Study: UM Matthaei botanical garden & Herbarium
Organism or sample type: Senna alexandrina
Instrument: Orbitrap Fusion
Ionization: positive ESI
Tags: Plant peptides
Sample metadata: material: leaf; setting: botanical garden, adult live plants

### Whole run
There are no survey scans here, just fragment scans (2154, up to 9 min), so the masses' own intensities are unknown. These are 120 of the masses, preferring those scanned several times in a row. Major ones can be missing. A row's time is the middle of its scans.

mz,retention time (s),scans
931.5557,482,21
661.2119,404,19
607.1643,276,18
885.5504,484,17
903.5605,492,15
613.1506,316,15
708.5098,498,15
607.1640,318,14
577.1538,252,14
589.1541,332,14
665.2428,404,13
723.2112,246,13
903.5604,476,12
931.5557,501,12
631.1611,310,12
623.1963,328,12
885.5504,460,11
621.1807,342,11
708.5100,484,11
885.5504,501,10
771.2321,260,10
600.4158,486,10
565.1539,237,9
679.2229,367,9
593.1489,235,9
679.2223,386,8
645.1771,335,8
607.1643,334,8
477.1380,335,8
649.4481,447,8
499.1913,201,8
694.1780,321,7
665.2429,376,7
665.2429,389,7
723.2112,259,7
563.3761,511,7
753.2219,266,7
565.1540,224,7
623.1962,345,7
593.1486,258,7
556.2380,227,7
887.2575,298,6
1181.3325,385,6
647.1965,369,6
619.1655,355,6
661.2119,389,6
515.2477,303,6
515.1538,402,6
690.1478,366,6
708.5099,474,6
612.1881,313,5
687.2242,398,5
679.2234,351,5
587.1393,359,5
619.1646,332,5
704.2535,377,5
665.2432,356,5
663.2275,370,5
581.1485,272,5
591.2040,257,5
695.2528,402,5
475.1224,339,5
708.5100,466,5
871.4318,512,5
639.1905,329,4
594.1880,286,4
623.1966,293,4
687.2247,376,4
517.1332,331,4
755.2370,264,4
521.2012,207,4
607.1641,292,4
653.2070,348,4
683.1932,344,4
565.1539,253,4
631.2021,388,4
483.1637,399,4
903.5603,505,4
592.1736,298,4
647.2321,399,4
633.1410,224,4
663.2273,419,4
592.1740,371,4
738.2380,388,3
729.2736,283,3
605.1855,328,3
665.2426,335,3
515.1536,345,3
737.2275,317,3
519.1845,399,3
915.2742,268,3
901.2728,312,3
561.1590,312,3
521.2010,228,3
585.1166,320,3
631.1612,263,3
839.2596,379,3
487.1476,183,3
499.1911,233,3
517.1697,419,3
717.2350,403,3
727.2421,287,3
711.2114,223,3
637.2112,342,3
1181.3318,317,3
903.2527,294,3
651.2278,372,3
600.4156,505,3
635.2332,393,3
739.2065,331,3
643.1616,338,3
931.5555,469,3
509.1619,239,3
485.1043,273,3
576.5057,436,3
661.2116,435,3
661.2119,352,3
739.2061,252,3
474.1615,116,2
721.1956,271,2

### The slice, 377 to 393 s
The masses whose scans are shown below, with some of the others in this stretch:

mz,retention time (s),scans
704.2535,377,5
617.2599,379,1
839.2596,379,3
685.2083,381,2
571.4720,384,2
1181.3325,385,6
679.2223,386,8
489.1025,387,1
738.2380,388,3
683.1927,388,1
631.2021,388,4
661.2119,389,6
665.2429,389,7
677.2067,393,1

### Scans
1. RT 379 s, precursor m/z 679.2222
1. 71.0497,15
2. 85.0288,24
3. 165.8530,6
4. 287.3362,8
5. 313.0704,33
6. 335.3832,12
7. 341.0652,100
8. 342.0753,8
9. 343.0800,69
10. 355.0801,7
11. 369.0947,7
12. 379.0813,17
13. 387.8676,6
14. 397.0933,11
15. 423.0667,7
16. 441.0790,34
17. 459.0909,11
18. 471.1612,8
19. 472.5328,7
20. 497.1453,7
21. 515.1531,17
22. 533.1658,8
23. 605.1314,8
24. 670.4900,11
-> C32H39O16+; most likely C32H38O16 as [M+H]+. No structure assigned.
Assigned peaks: m/z 71.0497 C4H7O+ | m/z 85.0288 C4H5O2+ | m/z 341.0652 C18H13O7+ | m/z 343.0800 C18H15O7+ | m/z 355.0801 C19H15O7+ | m/z 379.0813 C21H15O7+ | m/z 397.0933 C21H17O8+ | m/z 459.0909 C22H19O11+ | m/z 497.1453 C26H25O10+ | m/z 515.1531 C26H27O11+ | m/z 533.1658 C26H29O12+

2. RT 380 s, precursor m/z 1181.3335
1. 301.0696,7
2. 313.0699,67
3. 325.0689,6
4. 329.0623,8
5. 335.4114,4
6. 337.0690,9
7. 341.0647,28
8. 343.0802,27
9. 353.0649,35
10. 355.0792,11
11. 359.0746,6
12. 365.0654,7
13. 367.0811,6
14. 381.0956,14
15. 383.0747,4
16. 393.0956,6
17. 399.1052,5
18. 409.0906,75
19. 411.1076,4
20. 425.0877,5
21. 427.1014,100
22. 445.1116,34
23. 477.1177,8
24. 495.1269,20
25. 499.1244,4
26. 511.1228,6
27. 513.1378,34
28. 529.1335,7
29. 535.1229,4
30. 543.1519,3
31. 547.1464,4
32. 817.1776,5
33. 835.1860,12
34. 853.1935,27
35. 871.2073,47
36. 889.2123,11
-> Tentative composition C56H61O28+.
Assigned peaks: m/z 301.0696 C16H13O6+ | m/z 341.0647 C18H13O7+ | m/z 343.0802 C18H15O7+ | m/z 353.0649 C19H13O7+ | m/z 365.0654 C20H13O7+ | m/z 367.0811 C20H15O7+ | m/z 381.0956 C21H17O7+ | m/z 383.0747 C20H15O8+ | m/z 393.0956 C22H17O7+ | m/z 409.0906 C22H17O8+ | m/z 425.0877 C22H17O9+ | m/z 427.1014 C22H19O9+ | m/z 445.1116 C22H21O10+ | m/z 477.1177 C26H21O9+ | m/z 495.1269 C26H23O10+ | m/z 499.1244 C25H23O11+ | m/z 511.1228 C26H23O11+ | m/z 513.1378 C26H25O11+ | m/z 835.1860 C44H35O17+ | m/z 871.2073 C44H39O19+ | m/z 889.2123 C33H45O28+

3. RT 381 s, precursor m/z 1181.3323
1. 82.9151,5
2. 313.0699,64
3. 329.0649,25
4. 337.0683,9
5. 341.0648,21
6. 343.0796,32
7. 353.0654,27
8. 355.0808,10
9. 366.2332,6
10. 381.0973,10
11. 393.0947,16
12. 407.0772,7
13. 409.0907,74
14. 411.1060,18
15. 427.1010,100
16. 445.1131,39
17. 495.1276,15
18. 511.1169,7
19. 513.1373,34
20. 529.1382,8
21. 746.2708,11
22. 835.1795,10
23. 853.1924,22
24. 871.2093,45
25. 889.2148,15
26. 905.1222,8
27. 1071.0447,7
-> Tentative composition C56H61O28+.
Assigned peaks: m/z 329.0649 C17H13O7+ | m/z 341.0648 C18H13O7+ | m/z 353.0654 C19H13O7+ | m/z 355.0808 C19H15O7+ | m/z 381.0973 C21H17O7+ | m/z 407.0772 C22H15O8+ | m/z 409.0907 C22H17O8+ | m/z 411.1060 C22H19O8+ | m/z 427.1010 C22H19O9+ | m/z 445.1131 C22H21O10+ | m/z 495.1276 C26H23O10+ | m/z 513.1373 C26H25O11+ | m/z 835.1795 C33H39O25+ | m/z 853.1924 C33H41O26+ | m/z 871.2093 C44H39O19+ | m/z 905.1222 C38H33O26+

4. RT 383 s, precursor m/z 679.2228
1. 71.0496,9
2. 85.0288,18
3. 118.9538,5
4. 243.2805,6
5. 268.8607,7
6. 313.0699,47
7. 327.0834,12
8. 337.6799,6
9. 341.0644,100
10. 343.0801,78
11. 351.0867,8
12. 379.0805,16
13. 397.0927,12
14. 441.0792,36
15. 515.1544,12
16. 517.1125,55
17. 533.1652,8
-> C32H39O16+; most likely C32H38O16 as [M+H]+. No structure assigned.
Assigned peaks: m/z 71.0496 C4H7O+ | m/z 85.0288 C4H5O2+ | m/z 341.0644 C18H13O7+ | m/z 343.0801 C18H15O7+ | m/z 351.0867 C20H15O6+ | m/z 379.0805 C21H15O7+ | m/z 397.0927 C21H17O8+ | m/z 515.1544 C26H27O11+ | m/z 533.1652 C26H29O12+

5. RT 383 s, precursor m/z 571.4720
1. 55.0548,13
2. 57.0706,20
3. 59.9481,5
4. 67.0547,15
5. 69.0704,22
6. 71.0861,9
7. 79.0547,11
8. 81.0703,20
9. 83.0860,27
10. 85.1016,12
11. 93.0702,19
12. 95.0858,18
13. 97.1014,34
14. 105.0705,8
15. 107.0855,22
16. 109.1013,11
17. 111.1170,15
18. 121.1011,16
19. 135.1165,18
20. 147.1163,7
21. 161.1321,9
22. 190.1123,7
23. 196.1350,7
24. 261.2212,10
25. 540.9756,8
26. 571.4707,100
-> Composition C37H63O4+; not identified further.
Assigned peaks: m/z 55.0548 C4H7+ | m/z 57.0706 C4H9+ | m/z 67.0547 C5H7+ | m/z 69.0704 C5H9+ | m/z 71.0861 C5H11+ | m/z 79.0547 C6H7+ | m/z 81.0703 C6H9+ | m/z 83.0860 C6H11+ | m/z 85.1016 C6H13+ | m/z 93.0702 C7H9+ | m/z 95.0858 C7H11+ | m/z 97.1014 C7H13+ | m/z 105.0705 C8H9+ | m/z 107.0855 C8H11+ | m/z 109.1013 C8H13+ | m/z 111.1170 C8H15+ | m/z 121.1011 C9H13+ | m/z 135.1165 C10H15+ | m/z 147.1163 C11H15+ | m/z 161.1321 C12H17+ | m/z 261.2212 C18H29O+ | m/z 571.4707 C37H63O4+ (precursor)

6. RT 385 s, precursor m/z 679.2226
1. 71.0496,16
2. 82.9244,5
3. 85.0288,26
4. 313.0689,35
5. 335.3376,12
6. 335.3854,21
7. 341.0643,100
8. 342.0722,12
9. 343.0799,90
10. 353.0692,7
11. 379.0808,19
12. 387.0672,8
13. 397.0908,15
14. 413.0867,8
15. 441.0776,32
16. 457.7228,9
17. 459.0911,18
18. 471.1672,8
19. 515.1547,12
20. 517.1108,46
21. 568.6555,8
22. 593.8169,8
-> C32H39O16+; most likely C32H38O16 as [M+H]+. No structure assigned.
Assigned peaks: m/z 71.0496 C4H7O+ | m/z 85.0288 C4H5O2+ | m/z 341.0643 C18H13O7+ | m/z 342.0722 C18H14O7+• | m/z 343.0799 C18H15O7+ | m/z 379.0808 C21H15O7+ | m/z 397.0908 C21H17O8+ | m/z 413.0867 C21H17O9+ | m/z 459.0911 C22H19O11+ | m/z 471.1672 C25H27O9+ | m/z 515.1547 C26H27O11+

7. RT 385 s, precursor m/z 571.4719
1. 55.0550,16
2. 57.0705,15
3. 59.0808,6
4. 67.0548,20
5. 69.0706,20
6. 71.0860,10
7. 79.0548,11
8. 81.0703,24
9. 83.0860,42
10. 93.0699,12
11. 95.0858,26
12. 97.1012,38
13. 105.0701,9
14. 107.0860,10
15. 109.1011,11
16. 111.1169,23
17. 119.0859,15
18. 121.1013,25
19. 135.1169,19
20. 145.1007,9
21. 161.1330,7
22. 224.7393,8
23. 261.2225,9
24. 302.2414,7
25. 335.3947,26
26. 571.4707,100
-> Tentative composition C37H63O4+.
Assigned peaks: m/z 55.0550 C4H7+ | m/z 57.0705 C4H9+ | m/z 67.0548 C5H7+ | m/z 69.0706 C5H9+ | m/z 71.0860 C5H11+ | m/z 79.0548 C6H7+ | m/z 81.0703 C6H9+ | m/z 83.0860 C6H11+ | m/z 93.0699 C7H9+ | m/z 95.0858 C7H11+ | m/z 97.1012 C7H13+ | m/z 105.0701 C8H9+ | m/z 107.0860 C8H11+ | m/z 109.1011 C8H13+ | m/z 111.1169 C8H15+ | m/z 119.0859 C9H11+ | m/z 121.1013 C9H13+ | m/z 135.1169 C10H15+ | m/z 145.1007 C11H13+ | m/z 161.1330 C12H17+ | m/z 261.2225 C18H29O+ | m/z 571.4707 C37H63O4+ (precursor)

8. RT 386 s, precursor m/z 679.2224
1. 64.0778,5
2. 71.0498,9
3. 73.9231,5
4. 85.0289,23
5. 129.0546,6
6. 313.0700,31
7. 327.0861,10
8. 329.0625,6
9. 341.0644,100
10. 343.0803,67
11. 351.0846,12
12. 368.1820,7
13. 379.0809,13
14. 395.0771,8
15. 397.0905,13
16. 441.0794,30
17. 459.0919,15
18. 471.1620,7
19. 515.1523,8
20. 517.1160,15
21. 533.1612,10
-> C32H39O16+; most likely C32H38O16 as [M+H]+. No structure assigned.
Assigned peaks: m/z 71.0498 C4H7O+ | m/z 85.0289 C4H5O2+ | m/z 129.0546 C6H9O3+ | m/z 327.0861 C18H15O6+ | m/z 341.0644 C18H13O7+ | m/z 343.0803 C18H15O7+ | m/z 379.0809 C21H15O7+ | m/z 395.0771 C21H15O8+ | m/z 397.0905 C21H17O8+ | m/z 459.0919 C22H19O11+

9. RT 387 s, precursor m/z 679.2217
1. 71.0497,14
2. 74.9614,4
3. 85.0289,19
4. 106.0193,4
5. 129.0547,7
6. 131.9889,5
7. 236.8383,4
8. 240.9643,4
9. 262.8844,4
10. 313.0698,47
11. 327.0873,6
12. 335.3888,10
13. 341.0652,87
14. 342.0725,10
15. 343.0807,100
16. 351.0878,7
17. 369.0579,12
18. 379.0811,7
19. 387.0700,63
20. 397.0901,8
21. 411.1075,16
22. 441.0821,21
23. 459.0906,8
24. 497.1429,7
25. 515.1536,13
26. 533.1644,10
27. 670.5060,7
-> C32H39O16+; most likely C32H38O16 as [M+H]+. No structure assigned.
Assigned peaks: m/z 71.0497 C4H7O+ | m/z 85.0289 C4H5O2+ | m/z 129.0547 C6H9O3+ | m/z 327.0873 C18H15O6+ | m/z 341.0652 C18H13O7+ | m/z 343.0807 C18H15O7+ | m/z 351.0878 C20H15O6+ | m/z 379.0811 C21H15O7+ | m/z 387.0700 C19H15O9+ | m/z 397.0901 C21H17O8+ | m/z 411.1075 C22H19O8+ | m/z 441.0821 C22H17O10+ | m/z 459.0906 C22H19O11+ | m/z 497.1429 C26H25O10+ | m/z 515.1536 C26H27O11+ | m/z 533.1644 C26H29O12+

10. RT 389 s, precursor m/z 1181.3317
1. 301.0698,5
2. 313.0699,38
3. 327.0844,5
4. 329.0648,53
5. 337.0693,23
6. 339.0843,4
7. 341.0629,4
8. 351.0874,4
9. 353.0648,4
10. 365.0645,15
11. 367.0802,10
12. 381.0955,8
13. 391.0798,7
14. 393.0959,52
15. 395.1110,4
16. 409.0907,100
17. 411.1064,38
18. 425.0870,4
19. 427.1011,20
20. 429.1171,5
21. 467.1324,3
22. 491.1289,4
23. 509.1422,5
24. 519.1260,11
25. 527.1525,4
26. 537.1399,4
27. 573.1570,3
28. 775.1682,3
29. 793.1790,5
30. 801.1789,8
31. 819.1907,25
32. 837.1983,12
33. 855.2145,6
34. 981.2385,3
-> Tentative composition C56H61O28+.
Assigned peaks: m/z 301.0698 C16H13O6+ | m/z 329.0648 C17H13O7+ | m/z 337.0693 C19H13O6+ | m/z 351.0874 C20H15O6+ | m/z 365.0645 C20H13O7+ | m/z 367.0802 C20H15O7+ | m/z 381.0955 C21H17O7+ | m/z 391.0798 C22H15O7+ | m/z 393.0959 C22H17O7+ | m/z 395.1110 C22H19O7+ | m/z 409.0907 C22H17O8+ | m/z 411.1064 C22H19O8+ | m/z 425.0870 C22H17O9+ | m/z 427.1011 C22H19O9+ | m/z 429.1171 C22H21O9+ | m/z 491.1289 C34H19O4+ | m/z 509.1422 C27H25O10+ | m/z 801.1789 C26H41O28+ | m/z 819.1907 C44H35O16+ | m/z 837.1983 C33H41O25+ | m/z 855.2145 C44H39O18+

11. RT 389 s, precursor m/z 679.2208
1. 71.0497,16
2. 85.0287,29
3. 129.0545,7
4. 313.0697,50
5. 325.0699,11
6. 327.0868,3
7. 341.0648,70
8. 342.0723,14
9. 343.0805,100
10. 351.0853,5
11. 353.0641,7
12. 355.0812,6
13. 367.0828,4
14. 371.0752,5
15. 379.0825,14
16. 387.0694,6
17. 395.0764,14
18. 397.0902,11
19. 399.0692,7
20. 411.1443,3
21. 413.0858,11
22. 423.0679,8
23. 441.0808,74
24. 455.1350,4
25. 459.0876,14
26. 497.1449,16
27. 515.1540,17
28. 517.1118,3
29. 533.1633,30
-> C32H39O16+; most likely C32H38O16 as [M+H]+. No structure assigned.
Assigned peaks: m/z 71.0497 C4H7O+ | m/z 85.0287 C4H5O2+ | m/z 129.0545 C6H9O3+ | m/z 325.0699 C18H13O6+ | m/z 341.0648 C18H13O7+ | m/z 342.0723 C18H14O7+• | m/z 343.0805 C18H15O7+ | m/z 351.0853 C20H15O6+ | m/z 353.0641 C19H13O7+ | m/z 355.0812 C19H15O7+ | m/z 371.0752 C19H15O8+ | m/z 379.0825 C21H15O7+ | m/z 395.0764 C21H15O8+ | m/z 397.0902 C21H17O8+ | m/z 413.0858 C21H17O9+ | m/z 441.0808 C22H17O10+ | m/z 497.1449 C26H25O10+ | m/z 515.1540 C26H27O11+ | m/z 533.1633 C26H29O12+

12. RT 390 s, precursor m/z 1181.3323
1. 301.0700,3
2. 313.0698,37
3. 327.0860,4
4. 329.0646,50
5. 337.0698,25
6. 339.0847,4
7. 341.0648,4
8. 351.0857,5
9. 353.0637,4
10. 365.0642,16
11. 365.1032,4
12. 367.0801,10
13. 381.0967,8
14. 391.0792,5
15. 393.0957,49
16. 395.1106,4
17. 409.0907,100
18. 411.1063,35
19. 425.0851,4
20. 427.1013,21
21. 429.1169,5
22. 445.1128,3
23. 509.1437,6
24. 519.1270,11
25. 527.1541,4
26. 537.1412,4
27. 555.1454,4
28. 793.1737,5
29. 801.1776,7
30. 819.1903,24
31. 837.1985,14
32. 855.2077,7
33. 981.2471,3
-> Tentative composition C56H61O28+.
Assigned peaks: m/z 327.0860 C18H15O6+ | m/z 329.0646 C17H13O7+ | m/z 337.0698 C19H13O6+ | m/z 341.0648 C18H13O7+ | m/z 351.0857 C20H15O6+ | m/z 365.0642 C20H13O7+ | m/z 367.0801 C20H15O7+ | m/z 381.0967 C21H17O7+ | m/z 393.0957 C22H17O7+ | m/z 409.0907 C22H17O8+ | m/z 411.1063 C22H19O8+ | m/z 427.1013 C22H19O9+ | m/z 429.1169 C22H21O9+ | m/z 509.1437 C27H25O10+ | m/z 519.1270 C28H23O10+ | m/z 793.1737 C42H33O16+ | m/z 801.1776 C26H41O28+ | m/z 819.1903 C44H35O16+ | m/z 855.2077 C33H43O26+

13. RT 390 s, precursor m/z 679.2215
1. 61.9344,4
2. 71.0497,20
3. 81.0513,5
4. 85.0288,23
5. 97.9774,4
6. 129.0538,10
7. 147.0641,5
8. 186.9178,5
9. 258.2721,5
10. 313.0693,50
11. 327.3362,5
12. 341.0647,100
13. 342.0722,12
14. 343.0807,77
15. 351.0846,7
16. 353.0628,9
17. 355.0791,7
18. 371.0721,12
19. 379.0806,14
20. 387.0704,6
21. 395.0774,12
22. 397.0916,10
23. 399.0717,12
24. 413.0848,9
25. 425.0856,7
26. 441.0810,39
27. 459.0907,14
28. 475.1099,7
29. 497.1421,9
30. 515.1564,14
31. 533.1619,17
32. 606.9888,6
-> C32H39O16+; most likely C32H38O16 as [M+H]+. No structure assigned.
Assigned peaks: m/z 71.0497 C4H7O+ | m/z 85.0288 C4H5O2+ | m/z 129.0538 C6H9O3+ | m/z 341.0647 C18H13O7+ | m/z 342.0722 C18H14O7+• | m/z 343.0807 C18H15O7+ | m/z 379.0806 C21H15O7+ | m/z 387.0704 C19H15O9+ | m/z 395.0774 C21H15O8+ | m/z 397.0916 C21H17O8+ | m/z 399.0717 C20H15O9+ | m/z 425.0856 C22H17O9+ | m/z 441.0810 C22H17O10+ | m/z 459.0907 C22H19O11+ | m/z 475.1099 C19H23O14+ | m/z 515.1564 C26H27O11+

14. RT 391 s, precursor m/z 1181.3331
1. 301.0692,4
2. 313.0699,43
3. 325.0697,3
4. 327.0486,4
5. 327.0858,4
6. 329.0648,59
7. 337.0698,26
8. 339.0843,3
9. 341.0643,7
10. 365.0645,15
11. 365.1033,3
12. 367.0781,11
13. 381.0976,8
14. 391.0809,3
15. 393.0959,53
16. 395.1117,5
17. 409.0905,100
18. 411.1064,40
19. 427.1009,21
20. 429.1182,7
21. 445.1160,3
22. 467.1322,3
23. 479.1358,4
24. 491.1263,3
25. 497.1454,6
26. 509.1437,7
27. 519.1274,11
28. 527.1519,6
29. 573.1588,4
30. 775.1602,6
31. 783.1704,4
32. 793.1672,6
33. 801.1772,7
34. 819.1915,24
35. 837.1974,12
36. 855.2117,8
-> Tentative composition C56H61O28+.
Assigned peaks: m/z 327.0858 C18H15O6+ | m/z 329.0648 C17H13O7+ | m/z 337.0698 C19H13O6+ | m/z 341.0643 C18H13O7+ | m/z 365.0645 C20H13O7+ | m/z 381.0976 C21H17O7+ | m/z 393.0959 C22H17O7+ | m/z 395.1117 C22H19O7+ | m/z 409.0905 C22H17O8+ | m/z 411.1064 C22H19O8+ | m/z 427.1009 C22H19O9+ | m/z 429.1182 C22H21O9+ | m/z 497.1454 C26H25O10+ | m/z 509.1437 C27H25O10+ | m/z 519.1274 C28H23O10+ | m/z 793.1672 C31H37O24+ | m/z 801.1772 C26H41O28+ | m/z 819.1915 C44H35O16+ | m/z 837.1974 C33H41O25+ | m/z 855.2117 C44H39O18+

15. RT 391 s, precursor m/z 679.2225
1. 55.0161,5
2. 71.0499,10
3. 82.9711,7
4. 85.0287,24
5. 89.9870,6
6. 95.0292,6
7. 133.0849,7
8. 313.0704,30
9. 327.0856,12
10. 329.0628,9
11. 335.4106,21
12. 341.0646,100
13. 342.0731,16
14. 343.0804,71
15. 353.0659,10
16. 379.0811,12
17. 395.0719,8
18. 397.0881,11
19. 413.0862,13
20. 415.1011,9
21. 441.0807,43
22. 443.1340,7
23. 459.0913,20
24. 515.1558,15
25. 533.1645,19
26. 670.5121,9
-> C32H39O16+; most likely C32H38O16 as [M+H]+. No structure assigned.
Assigned peaks: m/z 71.0499 C4H7O+ | m/z 85.0287 C4H5O2+ | m/z 327.0856 C18H15O6+ | m/z 341.0646 C18H13O7+ | m/z 342.0731 C18H14O7+• | m/z 343.0804 C18H15O7+ | m/z 353.0659 C19H13O7+ | m/z 379.0811 C21H15O7+ | m/z 413.0862 C21H17O9+ | m/z 415.1011 C21H19O9+ | m/z 441.0807 C22H17O10+ | m/z 443.1340 C23H23O9+ | m/z 459.0913 C22H19O11+ | m/z 515.1558 C26H27O11+ | m/z 533.1645 C26H29O12+

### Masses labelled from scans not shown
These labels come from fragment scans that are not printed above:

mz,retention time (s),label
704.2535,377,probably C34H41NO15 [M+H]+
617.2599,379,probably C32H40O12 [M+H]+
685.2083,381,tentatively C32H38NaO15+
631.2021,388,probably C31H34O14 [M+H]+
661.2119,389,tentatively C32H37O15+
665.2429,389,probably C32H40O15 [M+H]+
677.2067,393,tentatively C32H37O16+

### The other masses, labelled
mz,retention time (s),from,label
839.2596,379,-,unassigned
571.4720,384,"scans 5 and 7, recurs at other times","C37H63O4+ (perhaps background, or a peak's tail)"
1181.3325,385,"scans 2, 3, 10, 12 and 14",tentatively C56H61O28+
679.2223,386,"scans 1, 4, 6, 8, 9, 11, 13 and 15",probably C32H38O16 [M+H]+
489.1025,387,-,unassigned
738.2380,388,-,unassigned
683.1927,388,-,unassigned